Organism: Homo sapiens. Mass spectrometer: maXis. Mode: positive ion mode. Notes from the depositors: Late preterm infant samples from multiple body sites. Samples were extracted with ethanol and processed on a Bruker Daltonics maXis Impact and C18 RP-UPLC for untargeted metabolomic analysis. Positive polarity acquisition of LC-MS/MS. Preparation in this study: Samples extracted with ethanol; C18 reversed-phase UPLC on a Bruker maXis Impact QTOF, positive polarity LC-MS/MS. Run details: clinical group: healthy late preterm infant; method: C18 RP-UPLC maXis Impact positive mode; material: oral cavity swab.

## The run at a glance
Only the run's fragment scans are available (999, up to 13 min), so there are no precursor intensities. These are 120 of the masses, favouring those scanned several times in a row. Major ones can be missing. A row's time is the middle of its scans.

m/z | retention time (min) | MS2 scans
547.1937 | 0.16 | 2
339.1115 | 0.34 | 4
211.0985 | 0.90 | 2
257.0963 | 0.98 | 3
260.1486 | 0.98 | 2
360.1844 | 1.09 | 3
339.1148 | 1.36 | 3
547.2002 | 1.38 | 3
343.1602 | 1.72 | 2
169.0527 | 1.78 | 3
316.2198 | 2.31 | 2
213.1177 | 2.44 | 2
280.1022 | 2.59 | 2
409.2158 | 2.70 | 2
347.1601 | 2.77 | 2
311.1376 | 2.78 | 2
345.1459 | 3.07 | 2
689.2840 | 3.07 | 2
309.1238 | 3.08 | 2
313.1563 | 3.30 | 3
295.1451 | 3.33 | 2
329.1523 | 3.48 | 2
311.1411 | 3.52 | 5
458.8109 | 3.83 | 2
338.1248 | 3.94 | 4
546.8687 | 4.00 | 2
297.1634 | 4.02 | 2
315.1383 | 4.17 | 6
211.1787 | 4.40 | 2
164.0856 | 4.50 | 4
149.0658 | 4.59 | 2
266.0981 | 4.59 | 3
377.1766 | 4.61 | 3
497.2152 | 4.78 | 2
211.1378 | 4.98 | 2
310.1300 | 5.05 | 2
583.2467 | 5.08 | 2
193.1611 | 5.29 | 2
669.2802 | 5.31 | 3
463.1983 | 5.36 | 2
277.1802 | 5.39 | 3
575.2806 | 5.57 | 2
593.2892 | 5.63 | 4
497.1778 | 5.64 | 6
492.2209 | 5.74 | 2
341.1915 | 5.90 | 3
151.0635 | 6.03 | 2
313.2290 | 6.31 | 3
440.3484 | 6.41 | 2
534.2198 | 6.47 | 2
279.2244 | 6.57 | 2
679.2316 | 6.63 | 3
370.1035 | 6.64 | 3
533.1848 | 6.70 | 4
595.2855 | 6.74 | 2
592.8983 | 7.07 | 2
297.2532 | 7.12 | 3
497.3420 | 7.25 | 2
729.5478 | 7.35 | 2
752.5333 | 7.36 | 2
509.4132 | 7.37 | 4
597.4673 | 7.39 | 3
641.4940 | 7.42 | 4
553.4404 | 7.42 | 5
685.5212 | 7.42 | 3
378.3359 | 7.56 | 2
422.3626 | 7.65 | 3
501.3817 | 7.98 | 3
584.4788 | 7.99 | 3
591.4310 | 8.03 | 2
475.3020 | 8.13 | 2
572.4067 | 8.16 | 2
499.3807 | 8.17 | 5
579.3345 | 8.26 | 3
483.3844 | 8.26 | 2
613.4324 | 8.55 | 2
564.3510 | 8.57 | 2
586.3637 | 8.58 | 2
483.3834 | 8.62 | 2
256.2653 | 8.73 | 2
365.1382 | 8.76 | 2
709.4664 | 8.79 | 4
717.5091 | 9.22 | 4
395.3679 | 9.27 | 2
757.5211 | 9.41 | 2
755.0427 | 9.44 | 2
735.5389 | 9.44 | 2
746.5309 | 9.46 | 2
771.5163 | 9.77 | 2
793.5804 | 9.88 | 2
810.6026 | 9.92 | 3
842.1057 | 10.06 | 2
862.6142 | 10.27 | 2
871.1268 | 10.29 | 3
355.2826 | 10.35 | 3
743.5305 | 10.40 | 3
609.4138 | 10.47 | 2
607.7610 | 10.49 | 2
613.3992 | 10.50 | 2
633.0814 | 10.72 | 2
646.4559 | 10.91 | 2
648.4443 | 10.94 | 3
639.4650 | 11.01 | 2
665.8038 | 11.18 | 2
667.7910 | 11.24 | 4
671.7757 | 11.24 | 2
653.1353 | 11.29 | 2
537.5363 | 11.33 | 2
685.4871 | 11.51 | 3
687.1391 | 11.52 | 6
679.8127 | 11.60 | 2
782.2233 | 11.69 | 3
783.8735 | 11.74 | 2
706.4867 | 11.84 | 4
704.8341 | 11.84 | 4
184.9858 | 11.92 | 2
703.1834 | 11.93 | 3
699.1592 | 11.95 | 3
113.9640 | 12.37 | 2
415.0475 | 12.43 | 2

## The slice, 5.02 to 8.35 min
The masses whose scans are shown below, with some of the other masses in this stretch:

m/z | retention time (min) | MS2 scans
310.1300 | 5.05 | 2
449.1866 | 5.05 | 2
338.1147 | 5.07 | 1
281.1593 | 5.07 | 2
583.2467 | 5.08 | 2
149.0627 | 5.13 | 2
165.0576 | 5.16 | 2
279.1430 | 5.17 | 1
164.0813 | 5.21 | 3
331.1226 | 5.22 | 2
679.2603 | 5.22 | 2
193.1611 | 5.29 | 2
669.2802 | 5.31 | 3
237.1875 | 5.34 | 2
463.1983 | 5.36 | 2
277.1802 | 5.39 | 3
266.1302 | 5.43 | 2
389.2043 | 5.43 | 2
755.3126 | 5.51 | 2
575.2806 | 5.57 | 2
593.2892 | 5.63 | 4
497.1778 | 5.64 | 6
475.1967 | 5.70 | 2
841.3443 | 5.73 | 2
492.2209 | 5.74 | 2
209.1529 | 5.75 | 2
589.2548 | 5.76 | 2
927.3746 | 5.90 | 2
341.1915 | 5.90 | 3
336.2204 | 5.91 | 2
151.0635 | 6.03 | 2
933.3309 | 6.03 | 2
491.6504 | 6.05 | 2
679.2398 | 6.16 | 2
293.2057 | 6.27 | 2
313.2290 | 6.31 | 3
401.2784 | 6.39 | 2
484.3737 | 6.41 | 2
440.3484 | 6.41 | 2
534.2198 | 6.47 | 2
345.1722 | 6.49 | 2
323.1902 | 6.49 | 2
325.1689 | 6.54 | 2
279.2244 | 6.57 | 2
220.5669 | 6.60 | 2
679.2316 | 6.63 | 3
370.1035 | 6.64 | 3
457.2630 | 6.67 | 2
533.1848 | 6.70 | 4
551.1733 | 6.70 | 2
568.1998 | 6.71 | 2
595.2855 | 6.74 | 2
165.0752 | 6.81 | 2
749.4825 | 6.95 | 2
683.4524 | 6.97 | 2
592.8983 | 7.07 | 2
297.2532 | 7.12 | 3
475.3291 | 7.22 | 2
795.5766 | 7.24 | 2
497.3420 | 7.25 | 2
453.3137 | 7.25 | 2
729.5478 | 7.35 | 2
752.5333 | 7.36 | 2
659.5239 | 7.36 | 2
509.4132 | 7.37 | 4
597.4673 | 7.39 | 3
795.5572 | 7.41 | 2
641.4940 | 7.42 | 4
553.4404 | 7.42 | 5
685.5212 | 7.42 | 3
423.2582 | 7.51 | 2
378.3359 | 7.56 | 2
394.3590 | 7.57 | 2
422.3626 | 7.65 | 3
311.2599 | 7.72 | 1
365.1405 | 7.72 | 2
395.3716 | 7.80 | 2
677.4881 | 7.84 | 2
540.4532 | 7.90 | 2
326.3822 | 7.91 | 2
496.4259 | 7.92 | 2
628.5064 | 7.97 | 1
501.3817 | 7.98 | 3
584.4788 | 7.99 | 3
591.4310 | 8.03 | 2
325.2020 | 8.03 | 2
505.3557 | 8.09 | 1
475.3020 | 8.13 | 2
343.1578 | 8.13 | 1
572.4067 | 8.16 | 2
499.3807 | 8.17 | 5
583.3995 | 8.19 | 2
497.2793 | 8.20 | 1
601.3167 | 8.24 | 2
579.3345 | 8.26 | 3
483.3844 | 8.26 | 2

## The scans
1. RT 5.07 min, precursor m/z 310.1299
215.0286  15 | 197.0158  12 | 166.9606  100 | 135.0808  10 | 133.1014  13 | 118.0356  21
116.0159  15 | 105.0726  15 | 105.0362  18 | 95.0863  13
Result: By mass alone: 95.0863 C7H11+. Ranked ion formulas (unconfirmed): C16H24NOS2+, score 0.15. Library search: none.

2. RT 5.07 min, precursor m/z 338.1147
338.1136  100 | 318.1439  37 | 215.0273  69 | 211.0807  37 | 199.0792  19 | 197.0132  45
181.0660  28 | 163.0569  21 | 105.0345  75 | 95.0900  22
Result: Ranked ion formulas (unconfirmed): C16H18F2N3OS+, score 0.86. If right, neutral C16H17F2N3OS, [M+H]+. If C16H18F2N3OS+: fragments: 215.0273 C11H7N2OS+, 181.0660 C13H9O+, 105.0345 C7H5O+. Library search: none.

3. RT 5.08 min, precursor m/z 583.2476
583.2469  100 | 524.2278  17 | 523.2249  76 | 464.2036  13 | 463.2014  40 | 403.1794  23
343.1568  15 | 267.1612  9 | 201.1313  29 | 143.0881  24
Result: Precursor loses C2H4O2 to 523.2249, C6H12O6 to 403.1794. Formula: undetermined. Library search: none.

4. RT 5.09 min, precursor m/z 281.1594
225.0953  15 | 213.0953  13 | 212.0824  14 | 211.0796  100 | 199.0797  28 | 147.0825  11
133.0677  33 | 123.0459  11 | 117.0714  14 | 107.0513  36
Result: Precursor loses C4H8 to 225.0953, C5H8 to 213.0953. Ranked ion formulas (unconfirmed): C16H25O2S+, score 0.25. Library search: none.

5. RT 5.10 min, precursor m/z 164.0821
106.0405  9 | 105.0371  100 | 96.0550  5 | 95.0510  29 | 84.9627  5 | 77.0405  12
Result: Best ion formula, uncertain: C8H10N3O+. Some main peaks are unassigned, so the spectrum may be mixed.

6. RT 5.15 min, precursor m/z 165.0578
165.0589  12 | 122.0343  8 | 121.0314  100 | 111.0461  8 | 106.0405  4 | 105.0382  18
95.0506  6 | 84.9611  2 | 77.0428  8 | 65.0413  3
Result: Ranked ion formulas (unconfirmed): C6H13O3S+, score 0.54. If right, neutral C6H12O3S, [M+H]+. If C6H13O3S+: assigned product ions: 121.0314 C4H9O2S+, 111.0461 C6H7O2+, 105.0382 C4H9OS+, 95.0506 C6H7O+, 77.0428 C3H9S+. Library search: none.

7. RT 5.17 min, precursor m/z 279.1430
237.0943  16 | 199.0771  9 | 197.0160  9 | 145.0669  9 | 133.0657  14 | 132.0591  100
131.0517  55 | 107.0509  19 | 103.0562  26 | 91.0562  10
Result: Precursor loses C3H6 to 237.0943. Ranked ion formulas (unconfirmed): C16H23O2S+, score 0.41; C13H27O2S2+, score 0.08. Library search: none.

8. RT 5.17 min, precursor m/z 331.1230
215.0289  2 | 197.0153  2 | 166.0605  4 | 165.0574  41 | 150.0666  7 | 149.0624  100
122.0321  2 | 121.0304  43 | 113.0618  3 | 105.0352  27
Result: Ranked ion formulas (unconfirmed): C16H19N4O2S+, score 0.60. If right, neutral C16H18N4O2S, [M+H]+. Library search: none.

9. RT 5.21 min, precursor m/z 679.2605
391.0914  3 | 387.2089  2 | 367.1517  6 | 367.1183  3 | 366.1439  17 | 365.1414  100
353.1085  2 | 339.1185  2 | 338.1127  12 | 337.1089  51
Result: Ranked ion formulas (unconfirmed): C33H43O15+, score 0.48. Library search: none.

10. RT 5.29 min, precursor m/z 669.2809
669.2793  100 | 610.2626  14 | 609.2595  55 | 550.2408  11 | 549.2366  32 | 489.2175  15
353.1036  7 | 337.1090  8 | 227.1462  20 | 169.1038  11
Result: Best ion formula, uncertain: C30H46NaO15+. This scan alone may not settle the call. Confidence 0.66.
Peak assignments:
  489.2175 C19H37O14+ (C11H9NaO lost)
  669.2793 C30H46NaO15+ (precursor)

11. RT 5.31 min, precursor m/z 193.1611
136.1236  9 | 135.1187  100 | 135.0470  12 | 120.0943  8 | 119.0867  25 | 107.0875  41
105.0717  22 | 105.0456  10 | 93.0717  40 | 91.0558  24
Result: Ion formula C13H21O+; adduct and structure open. Confidence 0.99.
Peak assignments:
  91.0558 C7H7+ (C6H14O lost)
  93.0717 C7H9+ (C6H12O lost)
  105.0717 C8H9+ (C5H12O lost)
  107.0875 C8H11+ (C5H10O lost)
  119.0867 C9H11+ (C4H10O lost)
  135.1187 C10H15+ (C3H6O lost)

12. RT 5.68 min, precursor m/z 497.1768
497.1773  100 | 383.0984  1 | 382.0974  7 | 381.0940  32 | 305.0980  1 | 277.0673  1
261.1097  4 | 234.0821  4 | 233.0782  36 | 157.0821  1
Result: Ion C25H30NaO9+, likely [M+Na]+ of C25H30O9; structure open. Confidence 0.92. Class: Benzene and substituted derivatives.
Peak assignments:
  233.0782 C11H14NaO4+
  305.0980 C14H18NaO6+ (C11H12O3 lost)
  381.0940 C19H18NaO7+ (C6H12O2 lost)
  497.1773 C25H30NaO9+ (precursor)

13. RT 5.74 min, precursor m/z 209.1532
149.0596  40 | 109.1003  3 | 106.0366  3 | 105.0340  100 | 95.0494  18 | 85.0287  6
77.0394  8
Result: Ion formula C13H21O2+; adduct and structure open. Confidence 0.99.
Peak assignments:
  77.0394 C6H5+ (C7H16O2 lost)
  85.0287 C4H5O2+ (C9H16 lost)
  95.0494 C6H7O+ (C7H14O lost)
  105.0340 C7H5O+

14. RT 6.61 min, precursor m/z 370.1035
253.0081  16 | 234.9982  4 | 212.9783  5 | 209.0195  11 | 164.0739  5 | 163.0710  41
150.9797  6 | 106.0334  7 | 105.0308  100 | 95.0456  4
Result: Best ion formula, uncertain: C18H21KNO5+. This ion alone may not settle the call.

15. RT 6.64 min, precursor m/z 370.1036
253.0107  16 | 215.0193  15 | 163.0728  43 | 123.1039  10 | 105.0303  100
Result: Ranked ion formulas (unconfirmed): C18H16N3O6+, score 0.32. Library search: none.

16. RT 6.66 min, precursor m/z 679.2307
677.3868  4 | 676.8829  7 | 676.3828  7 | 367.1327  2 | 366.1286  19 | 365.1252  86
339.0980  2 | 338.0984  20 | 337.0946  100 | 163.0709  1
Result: Ranked ion formulas (unconfirmed): C26H39N4O17+, score 0.09. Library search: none.

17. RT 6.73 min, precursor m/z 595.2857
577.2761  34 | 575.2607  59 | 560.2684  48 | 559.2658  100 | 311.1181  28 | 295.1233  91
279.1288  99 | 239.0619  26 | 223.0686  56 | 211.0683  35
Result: Precursor loses H2O to 577.2761, 2 H2O to 559.2658. Ranked ion formulas (unconfirmed): C29H43N2O11+, score 0.24. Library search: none.

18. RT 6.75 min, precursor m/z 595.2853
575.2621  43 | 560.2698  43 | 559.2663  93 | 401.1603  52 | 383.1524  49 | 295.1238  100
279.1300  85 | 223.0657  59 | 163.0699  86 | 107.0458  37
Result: Precursor loses 2 H2O to 559.2663. Ranked ion formulas (unconfirmed): C29H43N2O11+, score 0.18. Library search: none.

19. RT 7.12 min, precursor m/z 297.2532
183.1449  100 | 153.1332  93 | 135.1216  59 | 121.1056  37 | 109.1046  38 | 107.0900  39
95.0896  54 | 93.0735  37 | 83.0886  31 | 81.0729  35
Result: Formula: undetermined. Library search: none.

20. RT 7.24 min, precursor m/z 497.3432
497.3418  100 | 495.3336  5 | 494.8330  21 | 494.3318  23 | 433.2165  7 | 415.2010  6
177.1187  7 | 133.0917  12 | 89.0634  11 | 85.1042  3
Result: Formula: undetermined. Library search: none.

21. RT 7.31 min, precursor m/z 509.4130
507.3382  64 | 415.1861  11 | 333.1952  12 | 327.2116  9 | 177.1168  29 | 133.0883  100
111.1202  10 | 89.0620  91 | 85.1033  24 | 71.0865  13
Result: By mass alone: 71.0865 C5H11+. Formula: undetermined. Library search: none.

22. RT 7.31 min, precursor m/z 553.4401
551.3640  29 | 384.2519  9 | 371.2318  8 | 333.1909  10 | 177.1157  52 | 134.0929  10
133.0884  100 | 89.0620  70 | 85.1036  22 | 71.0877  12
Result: Best ion formula, uncertain: C28H61N2O8+. This ion alone may not settle the call. Confidence 0.84.

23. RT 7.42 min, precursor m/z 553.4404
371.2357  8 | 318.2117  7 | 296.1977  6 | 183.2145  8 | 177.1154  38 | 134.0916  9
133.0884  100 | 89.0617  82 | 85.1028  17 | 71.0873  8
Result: Ion formula C28H61N2O8+; adduct and structure open. This ion alone may not settle the call. Confidence 0.91.
Peak assignments:
  71.0873 C5H11+
  85.1028 C6H13+
  371.2357 C15H35N2O8+ (C13H26 lost)

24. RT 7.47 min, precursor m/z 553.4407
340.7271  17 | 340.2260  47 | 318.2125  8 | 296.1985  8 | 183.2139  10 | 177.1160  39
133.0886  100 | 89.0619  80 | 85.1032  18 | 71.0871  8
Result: Ion formula C28H61N2O8+; adduct and structure open. This ion alone may not settle the call. Confidence 0.92.
Peak assignments:
  71.0871 C5H11+
  85.1032 C6H13+

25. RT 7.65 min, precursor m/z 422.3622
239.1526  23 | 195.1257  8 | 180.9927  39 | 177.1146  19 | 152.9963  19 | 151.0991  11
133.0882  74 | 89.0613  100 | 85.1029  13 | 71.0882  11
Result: By mass alone: 89.0613 C4H9O2+, 85.1029 C6H13+. Commonly read as 89.0613 (polyethylene glycol unit), though other structures fit. Formula: undetermined. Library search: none.

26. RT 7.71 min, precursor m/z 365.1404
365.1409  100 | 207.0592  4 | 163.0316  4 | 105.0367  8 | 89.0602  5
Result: Best ion formula, uncertain: C20H22NaO5+. This scan alone may not settle the call.

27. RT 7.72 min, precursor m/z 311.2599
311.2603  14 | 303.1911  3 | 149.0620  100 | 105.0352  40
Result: Best ion formula, uncertain: C19H35O3+. This ion alone may not settle the call. Some main peaks are unassigned, so the spectrum may be mixed.

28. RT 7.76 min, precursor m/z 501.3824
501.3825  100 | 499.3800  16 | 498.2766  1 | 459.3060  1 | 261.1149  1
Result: Best ion formula, uncertain: C26H54NaO7+. This ion alone may not settle the call.

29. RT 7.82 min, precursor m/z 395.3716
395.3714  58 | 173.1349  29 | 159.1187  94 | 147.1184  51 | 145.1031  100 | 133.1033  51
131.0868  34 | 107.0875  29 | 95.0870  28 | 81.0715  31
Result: Best ion formula, uncertain: C29H47+. Confidence 0.90. Class: Steroids and steroid derivatives. This scan alone may not settle the call.
Peak assignments:
  81.0715 C6H9+
  95.0870 C7H11+
  107.0875 C8H11+
  131.0868 C10H11+
  133.1033 C10H13+
  145.1031 C11H13+
  147.1184 C11H15+
  159.1187 C12H15+
  173.1349 C13H17+
  395.3714 C29H47+ (precursor)

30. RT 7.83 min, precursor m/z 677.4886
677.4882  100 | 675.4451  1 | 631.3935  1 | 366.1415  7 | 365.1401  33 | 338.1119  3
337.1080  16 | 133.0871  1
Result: Best ion formula, uncertain: C34H70NaO11+. This ion alone may not settle the call.

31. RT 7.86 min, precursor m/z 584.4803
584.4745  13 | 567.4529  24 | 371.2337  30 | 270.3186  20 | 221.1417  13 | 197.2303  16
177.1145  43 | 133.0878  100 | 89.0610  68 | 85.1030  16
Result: Best ion formula, uncertain: C30H66NO9+. This scan alone may not settle the call. Confidence 0.60.
Peak assignments:
  85.1030 C6H13+
  89.0610 C4H9O2+
  133.0878 C6H13O3+
  270.3186 C18H40N+
  567.4529 C30H63O9+ (NH3 lost)
  584.4745 C30H66NO9+ (precursor)

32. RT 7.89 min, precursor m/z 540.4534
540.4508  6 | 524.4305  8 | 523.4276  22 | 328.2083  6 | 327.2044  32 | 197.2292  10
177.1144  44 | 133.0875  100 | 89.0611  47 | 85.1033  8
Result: Best ion formula, uncertain: C28H62NO8+. This scan alone may not settle the call. Confidence 0.65.
Peak assignments:
  327.2044 C14H31O8+
  523.4276 C28H59O8+ (NH3 lost)
  540.4508 C28H62NO8+ (precursor)

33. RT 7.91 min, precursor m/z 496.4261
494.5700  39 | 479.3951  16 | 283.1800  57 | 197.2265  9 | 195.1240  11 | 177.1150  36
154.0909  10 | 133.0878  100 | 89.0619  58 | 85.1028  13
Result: Best ion formula, uncertain: C26H58NO7+. This scan alone may not settle the call. Confidence 0.89.
Peak assignments:
  85.1028 C6H13+
  195.1240 C8H19O5+
  197.2265 C14H29+
  479.3951 C26H55O7+ (NH3 lost)

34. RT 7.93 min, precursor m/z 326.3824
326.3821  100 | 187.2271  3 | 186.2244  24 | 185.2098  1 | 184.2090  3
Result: Ion formula C22H48N+; adduct and structure open. This scan alone may not settle the call.

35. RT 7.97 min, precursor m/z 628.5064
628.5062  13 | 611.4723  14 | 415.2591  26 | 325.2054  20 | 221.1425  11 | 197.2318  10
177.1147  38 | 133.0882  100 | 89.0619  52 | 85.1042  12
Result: Best ion formula, uncertain: C32H70NO10+. This scan alone may not settle the call. Confidence 0.69.
Peak assignments:
  415.2591 C18H39O10+
  611.4723 C32H67O10+ (NH3 lost)
  628.5062 C32H70NO10+ (precursor)

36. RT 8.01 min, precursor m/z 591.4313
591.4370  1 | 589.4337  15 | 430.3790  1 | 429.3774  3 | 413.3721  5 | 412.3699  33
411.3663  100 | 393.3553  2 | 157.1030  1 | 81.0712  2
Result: Ion C35H59O7+, likely [M+H]+ of C35H58O7; structure open. This scan alone may not settle the call. Confidence 0.81.
Peak assignments:
  411.3663 C29H47O+ (C6H12O6 lost)
Chance of each structure for C35H58O7 [M+H]+:
  CCC(CCC(C)C1CCC2C3C(=O)C=C4CC(OC5OC(CO)C(O)C(O)C5O)CCC4(C)C3CCC12C)C(C)C (0.38)
  other (0.62)

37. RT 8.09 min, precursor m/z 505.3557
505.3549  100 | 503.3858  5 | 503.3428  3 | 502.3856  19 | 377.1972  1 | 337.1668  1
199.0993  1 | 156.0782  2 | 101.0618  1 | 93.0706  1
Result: By mass alone: 101.0618 C5H9O2+, 93.0706 C7H9+. Formula: undetermined. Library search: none.

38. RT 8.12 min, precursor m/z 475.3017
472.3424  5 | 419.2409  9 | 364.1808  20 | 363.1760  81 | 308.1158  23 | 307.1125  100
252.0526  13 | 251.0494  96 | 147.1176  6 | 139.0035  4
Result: Ion C28H44O4P+, likely [M+H]+ of C28H43O4P; structure open. Confidence 0.89. Class: Organic phosphoric acids and derivatives.
Peak assignments:
  147.1176 C11H15+
  307.1125 C16H20O4P+ (C12H24 lost)
  363.1760 C20H28O4P+ (C8H16 lost)

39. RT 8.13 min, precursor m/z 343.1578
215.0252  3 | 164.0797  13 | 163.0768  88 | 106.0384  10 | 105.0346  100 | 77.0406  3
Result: Tentatively Di(propylene glycol) dibenzoate, CC(COCC(C)OC(=O)c1ccccc1)OC(=O)c1ccccc1 (C20H22O5, [M+H]+). Confidence 0.61. Class: Benzene and substituted derivatives.
Peak assignments:
  105.0346 C7H5O+
  163.0768 C10H11O2+ (C10H12O3 lost)
Chance of each structure for C20H22O5 [M+H]+:
  Di(propylene glycol) dibenzoate, CC(COCC(C)OC(=O)c1ccccc1)OC(=O)c1ccccc1 (0.61)
  2-(2-benzoyloxypropoxy)propyl benzoate, CC(COC(=O)c1ccccc1)OCC(C)OC(=O)c1ccccc1 (0.11)
  3-(3-benzoyloxypropoxy)propyl benzoate, O=C(OCCCOCCCOC(=O)c1ccccc1)c1ccccc1 (0.10)
  2-(1-benzoyloxypropan-2-yloxy)propyl benzoate, CC(COC(=O)c1ccccc1)OC(C)COC(=O)c1ccccc1 (0.09)
  other (0.09)

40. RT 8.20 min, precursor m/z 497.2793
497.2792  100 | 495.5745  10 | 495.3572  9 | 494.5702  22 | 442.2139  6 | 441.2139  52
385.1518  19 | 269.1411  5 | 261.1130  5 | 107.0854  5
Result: Tentatively bis(2,4-ditert-butylphenyl) hydrogen phosphate, CC(C)(C)c1ccc(OP(=O)(O)Oc2ccc(C(C)(C)C)cc2C(C)(C)C)c(C(C)(C)C)c1 (C28H43O4P, [M+Na]+). Confidence 0.54. Class: Organic phosphoric acids and derivatives. This ion alone may not settle the call.
Peak assignments:
  107.0854 C8H11+
  385.1518 C20H27NaO4P+ (C8H16 lost)
  441.2139 C24H35NaO4P+ (C4H8 lost)
  497.2792 C28H43NaO4P+ (precursor)

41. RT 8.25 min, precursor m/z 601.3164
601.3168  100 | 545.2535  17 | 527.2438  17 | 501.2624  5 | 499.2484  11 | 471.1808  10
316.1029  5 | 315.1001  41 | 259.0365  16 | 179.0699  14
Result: Ion C28H51NaO10P+, likely [M+Na]+ of C28H51O10P; structure open. This scan alone may not settle the call. Confidence 0.77.
Peak assignments:
  471.1808 C20H33NaO9P+ (C8H18O lost)
  527.2438 C24H41NaO9P+ (C4H10O lost)
  545.2535 C24H43NaO10P+ (C4H8 lost)
  601.3168 C28H51NaO10P+ (precursor)

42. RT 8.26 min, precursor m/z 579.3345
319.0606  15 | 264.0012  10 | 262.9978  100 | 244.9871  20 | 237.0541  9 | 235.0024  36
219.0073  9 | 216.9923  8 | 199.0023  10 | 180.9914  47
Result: Comes out with scan 41, and together they fit one molecule, C28H51O10P, as [M+Na]+ there and [M+H]+ here. The ion is then C28H52O10P+.

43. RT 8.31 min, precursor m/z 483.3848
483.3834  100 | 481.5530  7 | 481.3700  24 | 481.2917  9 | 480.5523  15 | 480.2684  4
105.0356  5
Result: Best ion formula, uncertain: C30H52NaO3+. This scan alone may not settle the call.

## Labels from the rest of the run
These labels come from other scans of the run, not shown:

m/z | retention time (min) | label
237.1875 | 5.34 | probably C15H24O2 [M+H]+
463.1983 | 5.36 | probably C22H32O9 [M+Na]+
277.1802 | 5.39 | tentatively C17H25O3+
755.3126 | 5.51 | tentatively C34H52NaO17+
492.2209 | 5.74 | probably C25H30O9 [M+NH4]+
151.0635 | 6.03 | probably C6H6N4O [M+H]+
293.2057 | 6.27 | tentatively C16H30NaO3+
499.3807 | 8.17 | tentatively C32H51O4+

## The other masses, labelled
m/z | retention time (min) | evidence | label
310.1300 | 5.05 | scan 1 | no label
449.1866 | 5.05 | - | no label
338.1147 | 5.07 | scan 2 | no label
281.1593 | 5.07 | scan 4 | no label
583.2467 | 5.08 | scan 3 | no label
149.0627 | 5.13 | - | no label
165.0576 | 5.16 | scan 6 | no label
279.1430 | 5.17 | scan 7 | no label
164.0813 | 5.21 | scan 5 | tentatively C8H10N3O+ (the spectrum may be mixed)
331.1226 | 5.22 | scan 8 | no label
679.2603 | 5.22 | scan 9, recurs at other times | no label (perhaps background, or a peak's tail)
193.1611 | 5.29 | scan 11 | C13H21O+
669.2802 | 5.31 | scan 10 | tentatively C30H46NaO15+
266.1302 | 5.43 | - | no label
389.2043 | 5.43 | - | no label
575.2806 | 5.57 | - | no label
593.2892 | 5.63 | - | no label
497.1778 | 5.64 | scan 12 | probably C25H30O9 [M+Na]+
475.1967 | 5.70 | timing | probably [M+H]+ of the molecule that gives 497.1778 (C25H30O9)
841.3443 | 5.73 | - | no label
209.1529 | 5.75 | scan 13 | C13H21O2+
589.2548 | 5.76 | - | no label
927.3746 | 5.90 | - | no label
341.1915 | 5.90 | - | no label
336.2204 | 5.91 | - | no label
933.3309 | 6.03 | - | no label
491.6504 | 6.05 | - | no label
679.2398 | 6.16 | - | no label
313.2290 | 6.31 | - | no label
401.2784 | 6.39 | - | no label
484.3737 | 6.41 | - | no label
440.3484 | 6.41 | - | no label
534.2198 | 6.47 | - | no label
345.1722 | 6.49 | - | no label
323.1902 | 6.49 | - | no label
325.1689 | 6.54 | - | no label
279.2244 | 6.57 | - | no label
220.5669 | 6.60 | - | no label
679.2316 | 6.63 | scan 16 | no label
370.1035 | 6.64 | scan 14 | tentatively C18H21KNO5+
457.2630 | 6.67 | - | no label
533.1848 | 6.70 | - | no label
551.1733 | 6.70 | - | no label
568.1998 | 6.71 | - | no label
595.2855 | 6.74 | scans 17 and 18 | no label
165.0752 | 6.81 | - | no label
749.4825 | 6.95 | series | likely an ethoxylated polymer, one of a series 44.026 Da apart in neutral mass
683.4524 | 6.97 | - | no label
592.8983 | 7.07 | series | likely an ethoxylated polymer, one of a series 44.026 Da apart in neutral mass
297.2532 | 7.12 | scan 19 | no label
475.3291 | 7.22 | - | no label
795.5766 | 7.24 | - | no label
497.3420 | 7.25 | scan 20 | no label
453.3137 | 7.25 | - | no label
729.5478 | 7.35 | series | likely an ethoxylated polymer, one of a series 44.026 Da apart in neutral mass
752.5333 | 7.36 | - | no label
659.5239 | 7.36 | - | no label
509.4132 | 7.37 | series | likely an ethoxylated polymer, one of a series 44.026 Da apart in neutral mass
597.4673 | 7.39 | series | likely an ethoxylated polymer, one of a series 44.026 Da apart in neutral mass
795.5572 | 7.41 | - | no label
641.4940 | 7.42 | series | likely an ethoxylated polymer, one of a series 44.026 Da apart in neutral mass
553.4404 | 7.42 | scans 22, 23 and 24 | tentatively C28H61N2O8+
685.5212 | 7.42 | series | likely an ethoxylated polymer, one of a series 44.026 Da apart in neutral mass
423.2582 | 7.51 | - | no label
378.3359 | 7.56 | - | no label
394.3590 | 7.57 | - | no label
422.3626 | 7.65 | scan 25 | no label
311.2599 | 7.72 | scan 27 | tentatively C19H35O3+ (the spectrum may be mixed)
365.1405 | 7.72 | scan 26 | tentatively C20H22NaO5+
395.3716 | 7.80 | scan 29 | tentatively C29H47+
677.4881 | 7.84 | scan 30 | tentatively C34H70NaO11+
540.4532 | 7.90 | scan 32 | tentatively C28H62NO8+
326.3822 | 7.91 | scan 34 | probably C22H48N+
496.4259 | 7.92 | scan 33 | tentatively C26H58NO7+
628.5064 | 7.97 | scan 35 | tentatively C32H70NO10+
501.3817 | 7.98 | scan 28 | tentatively C26H54NaO7+
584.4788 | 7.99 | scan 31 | tentatively C30H66NO9+
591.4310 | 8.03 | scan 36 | probably C35H58O7 [M+H]+
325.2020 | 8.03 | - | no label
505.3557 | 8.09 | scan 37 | no label
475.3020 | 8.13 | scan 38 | probably C28H43O4P [M+H]+
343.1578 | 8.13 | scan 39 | tentatively Di(propylene glycol) dibenzoate, C20H22O5 [M+H]+, usually a lab contaminant
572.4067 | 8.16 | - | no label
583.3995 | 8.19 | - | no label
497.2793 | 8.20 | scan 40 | tentatively bis(2,4-ditert-butylphenyl) hydrogen phosphate, C28H43O4P [M+Na]+, usually a lab contaminant
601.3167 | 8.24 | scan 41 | probably C28H51O10P [M+Na]+
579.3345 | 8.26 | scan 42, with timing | probably [M+H]+ of the molecule that gives 601.3167 (C28H51O10P)
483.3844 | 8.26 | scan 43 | tentatively C30H52NaO3+

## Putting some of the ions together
- At 5.64 min, 2 masses probably come from one molecule, C25H30O9: 497.1778 [M+Na]+ and 475.1967 [M+H]+.
- At 8.24 min, 2 masses probably come from one molecule, C28H51O10P: 601.3167 [M+Na]+ and 579.3345 [M+H]+.